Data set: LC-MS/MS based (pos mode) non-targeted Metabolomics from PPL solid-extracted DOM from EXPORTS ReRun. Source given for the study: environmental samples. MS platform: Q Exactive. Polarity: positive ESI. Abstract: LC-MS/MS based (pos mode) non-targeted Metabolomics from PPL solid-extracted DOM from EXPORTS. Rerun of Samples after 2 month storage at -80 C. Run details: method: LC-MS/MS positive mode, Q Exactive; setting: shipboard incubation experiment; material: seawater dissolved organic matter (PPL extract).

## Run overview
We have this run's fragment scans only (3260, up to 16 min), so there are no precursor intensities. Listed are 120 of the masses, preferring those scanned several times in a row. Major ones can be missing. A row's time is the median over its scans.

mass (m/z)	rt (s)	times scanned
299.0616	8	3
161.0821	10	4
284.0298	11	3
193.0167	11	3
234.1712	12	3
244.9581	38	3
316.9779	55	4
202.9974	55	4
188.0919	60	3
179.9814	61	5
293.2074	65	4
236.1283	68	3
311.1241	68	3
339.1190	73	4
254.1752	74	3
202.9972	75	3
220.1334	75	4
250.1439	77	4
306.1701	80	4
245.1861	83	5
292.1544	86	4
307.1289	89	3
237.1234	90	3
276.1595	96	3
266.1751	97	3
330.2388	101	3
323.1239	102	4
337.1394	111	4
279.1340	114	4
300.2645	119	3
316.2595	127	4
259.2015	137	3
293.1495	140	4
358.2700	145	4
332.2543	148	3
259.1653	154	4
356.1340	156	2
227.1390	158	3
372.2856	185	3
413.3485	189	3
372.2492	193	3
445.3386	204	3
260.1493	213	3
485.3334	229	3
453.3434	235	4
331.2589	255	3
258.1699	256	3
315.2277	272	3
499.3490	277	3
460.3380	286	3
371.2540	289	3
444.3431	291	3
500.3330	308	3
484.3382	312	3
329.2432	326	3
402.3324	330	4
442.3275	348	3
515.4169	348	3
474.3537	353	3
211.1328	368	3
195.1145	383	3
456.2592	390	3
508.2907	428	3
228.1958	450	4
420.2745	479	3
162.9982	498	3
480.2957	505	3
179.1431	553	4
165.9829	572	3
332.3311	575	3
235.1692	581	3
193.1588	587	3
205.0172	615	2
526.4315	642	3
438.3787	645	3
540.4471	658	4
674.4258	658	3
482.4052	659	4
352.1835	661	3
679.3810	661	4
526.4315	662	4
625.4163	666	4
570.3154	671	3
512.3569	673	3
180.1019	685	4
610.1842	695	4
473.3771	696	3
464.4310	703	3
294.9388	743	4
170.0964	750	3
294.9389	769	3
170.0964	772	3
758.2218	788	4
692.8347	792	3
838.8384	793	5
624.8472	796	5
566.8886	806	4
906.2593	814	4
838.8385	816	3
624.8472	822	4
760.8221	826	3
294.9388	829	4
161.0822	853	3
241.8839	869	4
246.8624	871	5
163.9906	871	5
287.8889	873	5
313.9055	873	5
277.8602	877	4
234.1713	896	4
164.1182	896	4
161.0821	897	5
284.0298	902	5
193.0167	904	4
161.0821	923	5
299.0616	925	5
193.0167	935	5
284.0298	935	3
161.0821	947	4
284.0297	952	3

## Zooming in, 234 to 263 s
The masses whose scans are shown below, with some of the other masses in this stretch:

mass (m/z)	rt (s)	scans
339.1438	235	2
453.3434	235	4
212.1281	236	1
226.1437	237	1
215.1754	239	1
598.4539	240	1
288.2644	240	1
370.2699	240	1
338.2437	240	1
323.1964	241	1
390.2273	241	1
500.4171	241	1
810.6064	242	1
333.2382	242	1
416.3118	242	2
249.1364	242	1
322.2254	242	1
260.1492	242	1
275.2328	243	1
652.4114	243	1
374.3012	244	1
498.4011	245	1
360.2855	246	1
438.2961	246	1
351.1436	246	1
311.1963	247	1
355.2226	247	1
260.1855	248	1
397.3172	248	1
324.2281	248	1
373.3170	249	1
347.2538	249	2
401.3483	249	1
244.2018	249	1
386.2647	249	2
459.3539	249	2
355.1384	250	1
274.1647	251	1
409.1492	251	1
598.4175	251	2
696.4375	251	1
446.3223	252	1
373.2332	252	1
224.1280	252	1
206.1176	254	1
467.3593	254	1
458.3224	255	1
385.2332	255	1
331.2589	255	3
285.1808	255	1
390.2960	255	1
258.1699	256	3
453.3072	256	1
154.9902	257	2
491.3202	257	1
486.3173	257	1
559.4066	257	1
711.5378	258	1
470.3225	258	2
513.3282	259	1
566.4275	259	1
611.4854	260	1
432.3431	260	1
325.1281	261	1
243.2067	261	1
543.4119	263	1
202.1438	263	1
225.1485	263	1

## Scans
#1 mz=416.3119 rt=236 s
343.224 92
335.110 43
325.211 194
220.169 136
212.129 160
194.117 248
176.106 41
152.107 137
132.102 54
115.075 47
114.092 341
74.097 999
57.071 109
Low-mass fragments fit 114.092 C6H12NO+, 74.097 C4H12N+. Formula candidates: C21H42N3O5+, score 0.12. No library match.

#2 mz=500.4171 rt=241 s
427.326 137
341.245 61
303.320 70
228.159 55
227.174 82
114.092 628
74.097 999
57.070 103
Low-mass fragments fit 114.092 C6H12NO+, 74.097 C4H12N+, 57.070 C4H9+. Formula: undetermined. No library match.

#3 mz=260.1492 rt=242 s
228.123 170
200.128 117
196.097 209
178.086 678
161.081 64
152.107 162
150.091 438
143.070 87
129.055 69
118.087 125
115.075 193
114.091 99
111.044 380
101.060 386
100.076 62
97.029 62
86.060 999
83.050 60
C12H22NO5+; most likely C12H21NO5 as [M+H]+. No structure assigned.
Peak formulas, by exact mass: 83.050: C5H7O+; 86.060: C4H8NO+; 97.029: C5H5O2+; 100.076: C5H10NO+; 101.060: C5H9O2+; 111.044: C6H7O2+; 114.091: C6H12NO+; 115.075: C6H11O2+; 118.087: C5H12NO2+; 129.055: C6H9O3+; 143.070: C7H11O3+; 150.091: C9H12NO+; 152.107: C9H14NO+; 161.081: C7H13O4+ loss of C5H9NO; 178.086: C10H12NO2+; 196.097: C10H14NO3+; 200.128: C10H18NO3+ loss of C2H4O2; 228.123: C11H18NO4+ loss of CH4O

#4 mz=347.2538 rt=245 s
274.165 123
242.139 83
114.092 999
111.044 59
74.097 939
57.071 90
Ion formula probably C17H35N2O5+.
Peak formulas, by exact mass: 57.071: C4H9+; 74.097: C4H12N+; 111.044: C6H7O2+; 114.092: C6H12NO+; 274.165: C13H24NO5+ loss of C4H11N

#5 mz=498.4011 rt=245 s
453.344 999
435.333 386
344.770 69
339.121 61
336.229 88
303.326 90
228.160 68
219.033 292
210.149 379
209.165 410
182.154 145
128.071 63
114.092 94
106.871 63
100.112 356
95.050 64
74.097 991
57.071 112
Ion formula probably C25H56NO8+. This spectrum alone may not be enough to confirm it.
Peak formulas, by exact mass: 57.071: C4H9+; 95.050: C6H7O+; 182.154: C11H20NO+; 210.149: C12H20NO2+; 228.160: C12H22NO3+; 435.333: C23H47O7+; 453.344: C23H49O8+ loss of C2H7N

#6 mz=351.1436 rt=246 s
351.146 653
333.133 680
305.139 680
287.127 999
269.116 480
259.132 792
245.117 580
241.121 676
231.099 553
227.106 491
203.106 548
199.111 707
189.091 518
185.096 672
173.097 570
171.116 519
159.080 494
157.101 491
C18H23O7+; most likely C18H22O7 as [M+H]+. No structure assigned.
Peak formulas, by exact mass: 157.101: C12H13+; 159.080: C11H11O+; 171.116: C13H15+; 173.097: C12H13O+; 185.096: C13H13O+; 189.091: C12H13O2+; 227.106: C15H15O2+; 245.117: C15H17O3+; 305.139: C17H21O5+ loss of CH2O2; 351.146: C18H23O7+ precursor
Structure candidates for C18H22O7 [M+H]+, most likely first: CCc1oc(=O)cc2c1CC1OC(=O)C3(C)C(O)C(O)C(O)C2(C)C13: 6%; CC(C)c1oc(=O)cc2c1C(O)C1OC(=O)C3CC(O)C(O)C2(C)C31: 5%; CC1C(=O)OC2CC34C5CC(C(C)(C)C)C3C(=O)OC4(C(=O)O5)C21O: 5%; CC(C)C1OC(=O)C2=C1C(O)C1OC(=O)C3(C)C(O)C4OC4C2(C)C13: 4%; something else: 80%

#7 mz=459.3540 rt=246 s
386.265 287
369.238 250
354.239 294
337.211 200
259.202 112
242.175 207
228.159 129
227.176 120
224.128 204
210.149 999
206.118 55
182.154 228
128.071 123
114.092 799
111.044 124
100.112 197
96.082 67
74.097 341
Low-mass fragments fit 128.071 C6H10NO2+, 114.092 C6H12NO+, 111.044 C6H7O2+, 100.112 C6H14N+, 74.097 C4H12N+. Formula candidates: C23H47N4O5+, score 0.11. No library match.

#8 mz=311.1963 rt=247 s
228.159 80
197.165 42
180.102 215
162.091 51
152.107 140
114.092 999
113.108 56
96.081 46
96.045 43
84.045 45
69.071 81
C16H27N2O4+; most likely C16H26N2O4 as [M+H]+. No structure assigned.
Peak formulas, by exact mass: 69.071: C5H9+; 84.045: C4H6NO+; 96.045: C5H6NO+; 96.081: C6H10N+; 113.108: C6H13N2+; 114.092: C6H12NO+; 152.107: C9H14NO+; 162.091: C10H12NO+; 180.102: C10H14NO2+; 197.165: C11H21N2O+

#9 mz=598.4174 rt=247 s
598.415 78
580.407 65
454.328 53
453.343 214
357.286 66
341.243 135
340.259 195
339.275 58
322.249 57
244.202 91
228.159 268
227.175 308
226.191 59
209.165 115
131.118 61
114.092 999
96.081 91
C30H56N5O7+; most likely C30H55N5O7 as [M+H]+. No structure assigned. Likely class: Fatty Acyls.
Peak formulas, by exact mass: 96.081: C6H10N+; 114.092: C6H12NO+; 131.118: C6H15N2O+; 209.165: C12H21N2O+; 226.191: C12H24N3O+; 227.175: C12H23N2O2+; 228.159: C12H22NO3+; 244.202: C12H26N3O2+; 322.249: C18H32N3O2+; 341.243: C18H33N2O4+; 453.343: C24H45N4O4+; 454.328: C24H44N3O5+; 598.415: C30H56N5O7+ precursor
Structure candidates for C30H55N5O7 [M+H]+, most likely first: NC(=O)CCCCCNC(=O)CCCCCNC(=O)CCCCCNC(=O)CCCCCNC(=O)CCCCC(=O)O (in silico): 10%; something else: 90%

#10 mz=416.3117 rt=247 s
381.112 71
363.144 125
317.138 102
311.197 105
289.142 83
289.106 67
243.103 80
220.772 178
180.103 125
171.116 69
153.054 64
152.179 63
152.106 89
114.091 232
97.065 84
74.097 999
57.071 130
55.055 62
Low-mass fragments fit 114.091 C6H12NO+, 97.065 C6H9O+, 74.097 C4H12N+, 55.055 C4H7+. Formula candidates: C21H42N3O5+, score 0.23. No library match.

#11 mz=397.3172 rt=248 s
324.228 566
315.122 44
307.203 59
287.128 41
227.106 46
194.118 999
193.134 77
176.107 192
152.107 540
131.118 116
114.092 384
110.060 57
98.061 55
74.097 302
Low-mass fragments fit 152.107 C9H14NO+, 131.118 C6H15N2O+, 114.092 C6H12NO+, 110.060 C6H8NO+, 98.061 C5H8NO+, 74.097 C4H12N+. Formula: undetermined. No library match.

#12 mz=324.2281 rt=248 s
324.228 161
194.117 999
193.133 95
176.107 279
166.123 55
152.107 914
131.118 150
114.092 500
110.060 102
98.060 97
C17H30N3O3+; most likely C17H29N3O3 as [M+H]+. No structure assigned.
Peak formulas, by exact mass: 98.060: C5H8NO+; 110.060: C6H8NO+; 114.092: C6H12NO+; 131.118: C6H15N2O+; 152.107: C9H14NO+; 166.123: C10H16NO+; 176.107: C11H14NO+; 193.133: C11H17N2O+; 194.117: C11H16NO2+; 324.228: C17H30N3O3+ precursor

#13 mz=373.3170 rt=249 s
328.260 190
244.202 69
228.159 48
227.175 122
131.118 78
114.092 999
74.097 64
Precursor loses C2H7N to 328.260. Low-mass fragments fit 114.092 C6H12NO+, 74.097 C4H12N+. Formula candidates: C19H41N4O3+, score 0.27. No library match.

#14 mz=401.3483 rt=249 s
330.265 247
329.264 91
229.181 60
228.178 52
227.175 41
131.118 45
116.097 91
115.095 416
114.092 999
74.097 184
Low-mass fragments fit 114.092 C6H12NO+, 74.097 C4H12N+. Formula: undetermined. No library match.

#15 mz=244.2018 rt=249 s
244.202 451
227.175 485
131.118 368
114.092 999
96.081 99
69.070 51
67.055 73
Ion formula C12H26N3O2+; adduct and structure open.
Peak formulas, by exact mass: 67.055: C5H7+; 69.070: C5H9+; 96.081: C6H10N+; 114.092: C6H12NO+; 131.118: C6H15N2O+; 227.175: C12H23N2O2+ loss of NH3; 244.202: C12H26N3O2+ precursor

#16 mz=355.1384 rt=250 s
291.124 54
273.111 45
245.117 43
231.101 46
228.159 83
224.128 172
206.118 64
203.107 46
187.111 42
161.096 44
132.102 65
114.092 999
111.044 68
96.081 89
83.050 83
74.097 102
Ion formula probably C17H23O8+. This scan alone may not settle the call. Some main peaks are unassigned, so the spectrum may be mixed.

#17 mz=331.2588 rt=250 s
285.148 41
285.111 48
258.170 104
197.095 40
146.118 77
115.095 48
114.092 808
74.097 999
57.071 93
Ion formula probably C17H35N2O4+.
Peak formulas, by exact mass: 57.071: C4H9+; 74.097: C4H12N+; 114.092: C6H12NO+; 146.118: C7H16NO2+; 258.170: C13H24NO4+ loss of C4H11N

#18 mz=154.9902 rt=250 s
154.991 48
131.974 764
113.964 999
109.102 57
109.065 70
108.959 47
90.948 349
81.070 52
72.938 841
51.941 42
Likely inorganic or metal-containing ion.

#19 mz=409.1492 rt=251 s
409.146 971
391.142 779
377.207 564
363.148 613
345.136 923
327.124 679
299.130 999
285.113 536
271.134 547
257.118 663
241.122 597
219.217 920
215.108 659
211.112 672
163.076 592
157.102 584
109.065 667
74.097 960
Ion formula C20H25O9+; adduct and structure open.
Peak formulas, by exact mass: 109.065: C7H9O+; 157.102: C12H13+; 163.076: C10H11O2+; 211.112: C15H15O+; 215.108: C14H15O2+; 241.122: C16H17O2+; 257.118: C16H17O3+; 271.134: C17H19O3+; 285.113: C17H17O4+; 327.124: C19H19O5+; 409.146: C20H25O9+ precursor

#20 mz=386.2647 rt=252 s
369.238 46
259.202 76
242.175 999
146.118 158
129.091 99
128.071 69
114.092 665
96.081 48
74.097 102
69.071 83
C19H36N3O5+; most likely C19H35N3O5 as [M+H]+. No structure assigned.
Peak formulas, by exact mass: 69.071: C5H9+; 74.097: C4H12N+; 96.081: C6H10N+; 114.092: C6H12NO+; 128.071: C6H10NO2+; 129.091: C7H13O2+; 146.118: C7H16NO2+; 242.175: C13H24NO3+; 259.202: C13H27N2O3+
Structure candidates for C19H35N3O5 [M+H]+, most likely first: COC(=O)CCCCCNC(=O)CCCCCNC(=O)CCCCC(N)=O (in silico): 11%; something else: 89%

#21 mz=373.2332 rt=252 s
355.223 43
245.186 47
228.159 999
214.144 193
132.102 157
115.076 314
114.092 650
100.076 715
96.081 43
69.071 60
Ion formula C18H33N2O6+; adduct and structure open. Likely class: Carboxylic acids and derivatives.
Peak formulas, by exact mass: 69.071: C5H9+; 96.081: C6H10N+; 100.076: C5H10NO+; 114.092: C6H12NO+; 115.076: C6H11O2+; 132.102: C6H14NO2+; 214.144: C11H20NO3+; 228.159: C12H22NO3+; 245.186: C12H25N2O3+; 355.223: C18H31N2O5+ loss of H2O

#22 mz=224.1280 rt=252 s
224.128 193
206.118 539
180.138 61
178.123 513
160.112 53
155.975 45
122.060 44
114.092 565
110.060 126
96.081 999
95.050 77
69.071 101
Ion formula C12H18NO3+; adduct and structure open.
Peak formulas, by exact mass: 69.071: C5H9+; 95.050: C6H7O+; 96.081: C6H10N+; 110.060: C6H8NO+; 114.092: C6H12NO+; 122.060: C7H8NO+; 160.112: C11H14N+ loss of CH2O2 + H2O; 178.123: C11H16NO+ loss of CH2O2; 180.138: C11H18NO+ loss of CO2; 206.118: C12H16NO2+ loss of H2O; 224.128: C12H18NO3+ precursor

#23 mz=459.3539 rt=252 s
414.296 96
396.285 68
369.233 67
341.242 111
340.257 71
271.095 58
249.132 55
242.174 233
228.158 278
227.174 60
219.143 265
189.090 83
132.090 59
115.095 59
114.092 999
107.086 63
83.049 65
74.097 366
Low-mass fragments fit 114.092 C6H12NO+, 107.086 C8H11+, 83.049 C5H7O+, 74.097 C4H12N+. Formula: undetermined. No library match.

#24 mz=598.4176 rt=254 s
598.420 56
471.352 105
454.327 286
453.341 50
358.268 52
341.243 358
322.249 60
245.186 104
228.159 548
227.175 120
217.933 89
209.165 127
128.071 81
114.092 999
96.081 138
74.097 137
C30H56N5O7+; most likely C30H55N5O7 as [M+H]+. No structure assigned.
Peak formulas, by exact mass: 74.097: C4H12N+; 96.081: C6H10N+; 114.092: C6H12NO+; 128.071: C6H10NO2+; 209.165: C12H21N2O+; 228.159: C12H22NO3+; 245.186: C12H25N2O3+; 322.249: C18H32N3O2+; 341.243: C16H31N5O3+•; 598.420: C30H56N5O7+ precursor
Structure candidates for C30H55N5O7 [M+H]+, most likely first: NC(=O)CCCCCNC(=O)CCCCCNC(=O)CCCCCNC(=O)CCCCCNC(=O)CCCCC(=O)O (in silico): 10%; something else: 90%

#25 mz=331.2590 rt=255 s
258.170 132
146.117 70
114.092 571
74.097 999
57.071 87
Ion formula probably C17H35N2O4+.
Peak formulas, by exact mass: 57.071: C4H9+; 74.097: C4H12N+; 114.092: C6H12NO+; 146.117: C7H16NO2+; 258.170: C13H24NO4+ loss of C4H11N

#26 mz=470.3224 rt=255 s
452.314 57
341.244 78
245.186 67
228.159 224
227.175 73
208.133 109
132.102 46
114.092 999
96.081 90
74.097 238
Ion formula probably C24H44N3O6+.
Peak formulas, by exact mass: 74.097: C4H12N+; 96.081: C6H10N+; 114.092: C6H12NO+; 132.102: C6H14NO2+; 208.133: C12H18NO2+; 227.175: C12H23N2O2+; 228.159: C12H22NO3+; 245.186: C12H25N2O3+; 341.244: C18H33N2O4+; 452.314: C24H42N3O5+ loss of H2O

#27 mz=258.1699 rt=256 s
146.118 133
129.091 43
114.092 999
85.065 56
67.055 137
Ion formula C13H24NO4+; adduct and structure open. Likely class: Fatty Acyls.
Peak formulas, by exact mass: 67.055: C5H7+; 85.065: C5H9O+; 114.092: C6H12NO+; 129.091: C7H13O2+; 146.118: C7H16NO2+

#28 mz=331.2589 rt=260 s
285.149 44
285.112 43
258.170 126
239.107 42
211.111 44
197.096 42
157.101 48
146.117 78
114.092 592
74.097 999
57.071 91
Ion formula probably C17H35N2O4+.
Peak formulas, by exact mass: 57.071: C4H9+; 74.097: C4H12N+; 114.092: C6H12NO+; 146.117: C7H16NO2+; 157.101: C12H13+; 258.170: C13H24NO4+ loss of C4H11N

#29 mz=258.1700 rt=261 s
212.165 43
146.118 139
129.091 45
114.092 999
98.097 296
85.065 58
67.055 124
C13H24NO4+; most likely C13H23NO4 as [M+H]+. No structure assigned. Likely class: Fatty Acyls.
Peak formulas, by exact mass: 67.055: C5H7+; 85.065: C5H9O+; 98.097: C6H12N+; 114.092: C6H12NO+; 129.091: C7H13O2+; 146.118: C7H16NO2+; 212.165: C12H22NO2+ loss of CH2O2

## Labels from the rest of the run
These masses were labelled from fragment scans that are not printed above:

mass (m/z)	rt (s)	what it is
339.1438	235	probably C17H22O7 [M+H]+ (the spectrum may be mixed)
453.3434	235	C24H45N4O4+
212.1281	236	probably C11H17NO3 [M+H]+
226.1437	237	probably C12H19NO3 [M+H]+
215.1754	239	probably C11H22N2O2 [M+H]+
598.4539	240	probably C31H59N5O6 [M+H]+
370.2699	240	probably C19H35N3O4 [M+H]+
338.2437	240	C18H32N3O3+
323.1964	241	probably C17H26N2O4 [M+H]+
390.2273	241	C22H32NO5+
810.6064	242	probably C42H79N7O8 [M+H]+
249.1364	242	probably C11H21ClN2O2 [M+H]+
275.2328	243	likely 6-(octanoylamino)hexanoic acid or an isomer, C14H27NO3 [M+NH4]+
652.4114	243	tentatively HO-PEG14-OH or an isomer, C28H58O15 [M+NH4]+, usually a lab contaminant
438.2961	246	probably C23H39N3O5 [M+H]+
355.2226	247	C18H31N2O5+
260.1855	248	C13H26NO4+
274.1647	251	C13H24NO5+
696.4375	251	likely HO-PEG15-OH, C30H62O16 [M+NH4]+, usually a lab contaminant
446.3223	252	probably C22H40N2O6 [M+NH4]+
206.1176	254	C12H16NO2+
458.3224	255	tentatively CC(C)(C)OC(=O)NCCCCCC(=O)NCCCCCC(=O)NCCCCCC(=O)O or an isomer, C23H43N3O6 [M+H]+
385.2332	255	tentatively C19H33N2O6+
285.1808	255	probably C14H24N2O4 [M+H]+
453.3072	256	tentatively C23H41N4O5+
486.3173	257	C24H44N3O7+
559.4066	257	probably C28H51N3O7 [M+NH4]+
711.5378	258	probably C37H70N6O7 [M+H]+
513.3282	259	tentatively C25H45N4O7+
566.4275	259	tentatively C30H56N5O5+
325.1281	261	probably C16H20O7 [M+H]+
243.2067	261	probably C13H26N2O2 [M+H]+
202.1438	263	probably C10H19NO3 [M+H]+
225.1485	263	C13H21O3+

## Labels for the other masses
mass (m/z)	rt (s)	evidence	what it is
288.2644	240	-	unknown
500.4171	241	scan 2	unknown
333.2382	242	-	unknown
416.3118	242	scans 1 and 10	unknown
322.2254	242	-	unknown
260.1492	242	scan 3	probably C12H21NO5 [M+H]+
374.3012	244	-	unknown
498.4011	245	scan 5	tentatively C25H56NO8+
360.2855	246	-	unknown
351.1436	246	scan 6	probably C18H22O7 [M+H]+
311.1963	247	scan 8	probably C16H26N2O4 [M+H]+
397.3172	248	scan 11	unknown
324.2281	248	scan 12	probably C17H29N3O3 [M+H]+
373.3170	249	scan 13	unknown
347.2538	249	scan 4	tentatively C17H35N2O5+
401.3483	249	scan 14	unknown
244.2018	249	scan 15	C12H26N3O2+
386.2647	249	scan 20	probably C19H35N3O5 [M+H]+
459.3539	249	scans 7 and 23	unknown
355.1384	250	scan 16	tentatively C17H23O8+ (the spectrum may be mixed)
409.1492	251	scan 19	C20H25O9+
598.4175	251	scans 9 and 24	probably C30H55N5O7 [M+H]+
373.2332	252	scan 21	C18H33N2O6+
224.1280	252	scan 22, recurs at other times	C12H18NO3+ (perhaps background, or a peak's tail)
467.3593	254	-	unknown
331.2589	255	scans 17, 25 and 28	tentatively C17H35N2O4+
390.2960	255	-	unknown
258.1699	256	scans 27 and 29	probably C13H23NO4 [M+H]+
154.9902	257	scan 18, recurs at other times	probably an inorganic or metal-containing ion (perhaps background, or a peak's tail)
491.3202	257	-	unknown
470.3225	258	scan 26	tentatively C24H44N3O6+
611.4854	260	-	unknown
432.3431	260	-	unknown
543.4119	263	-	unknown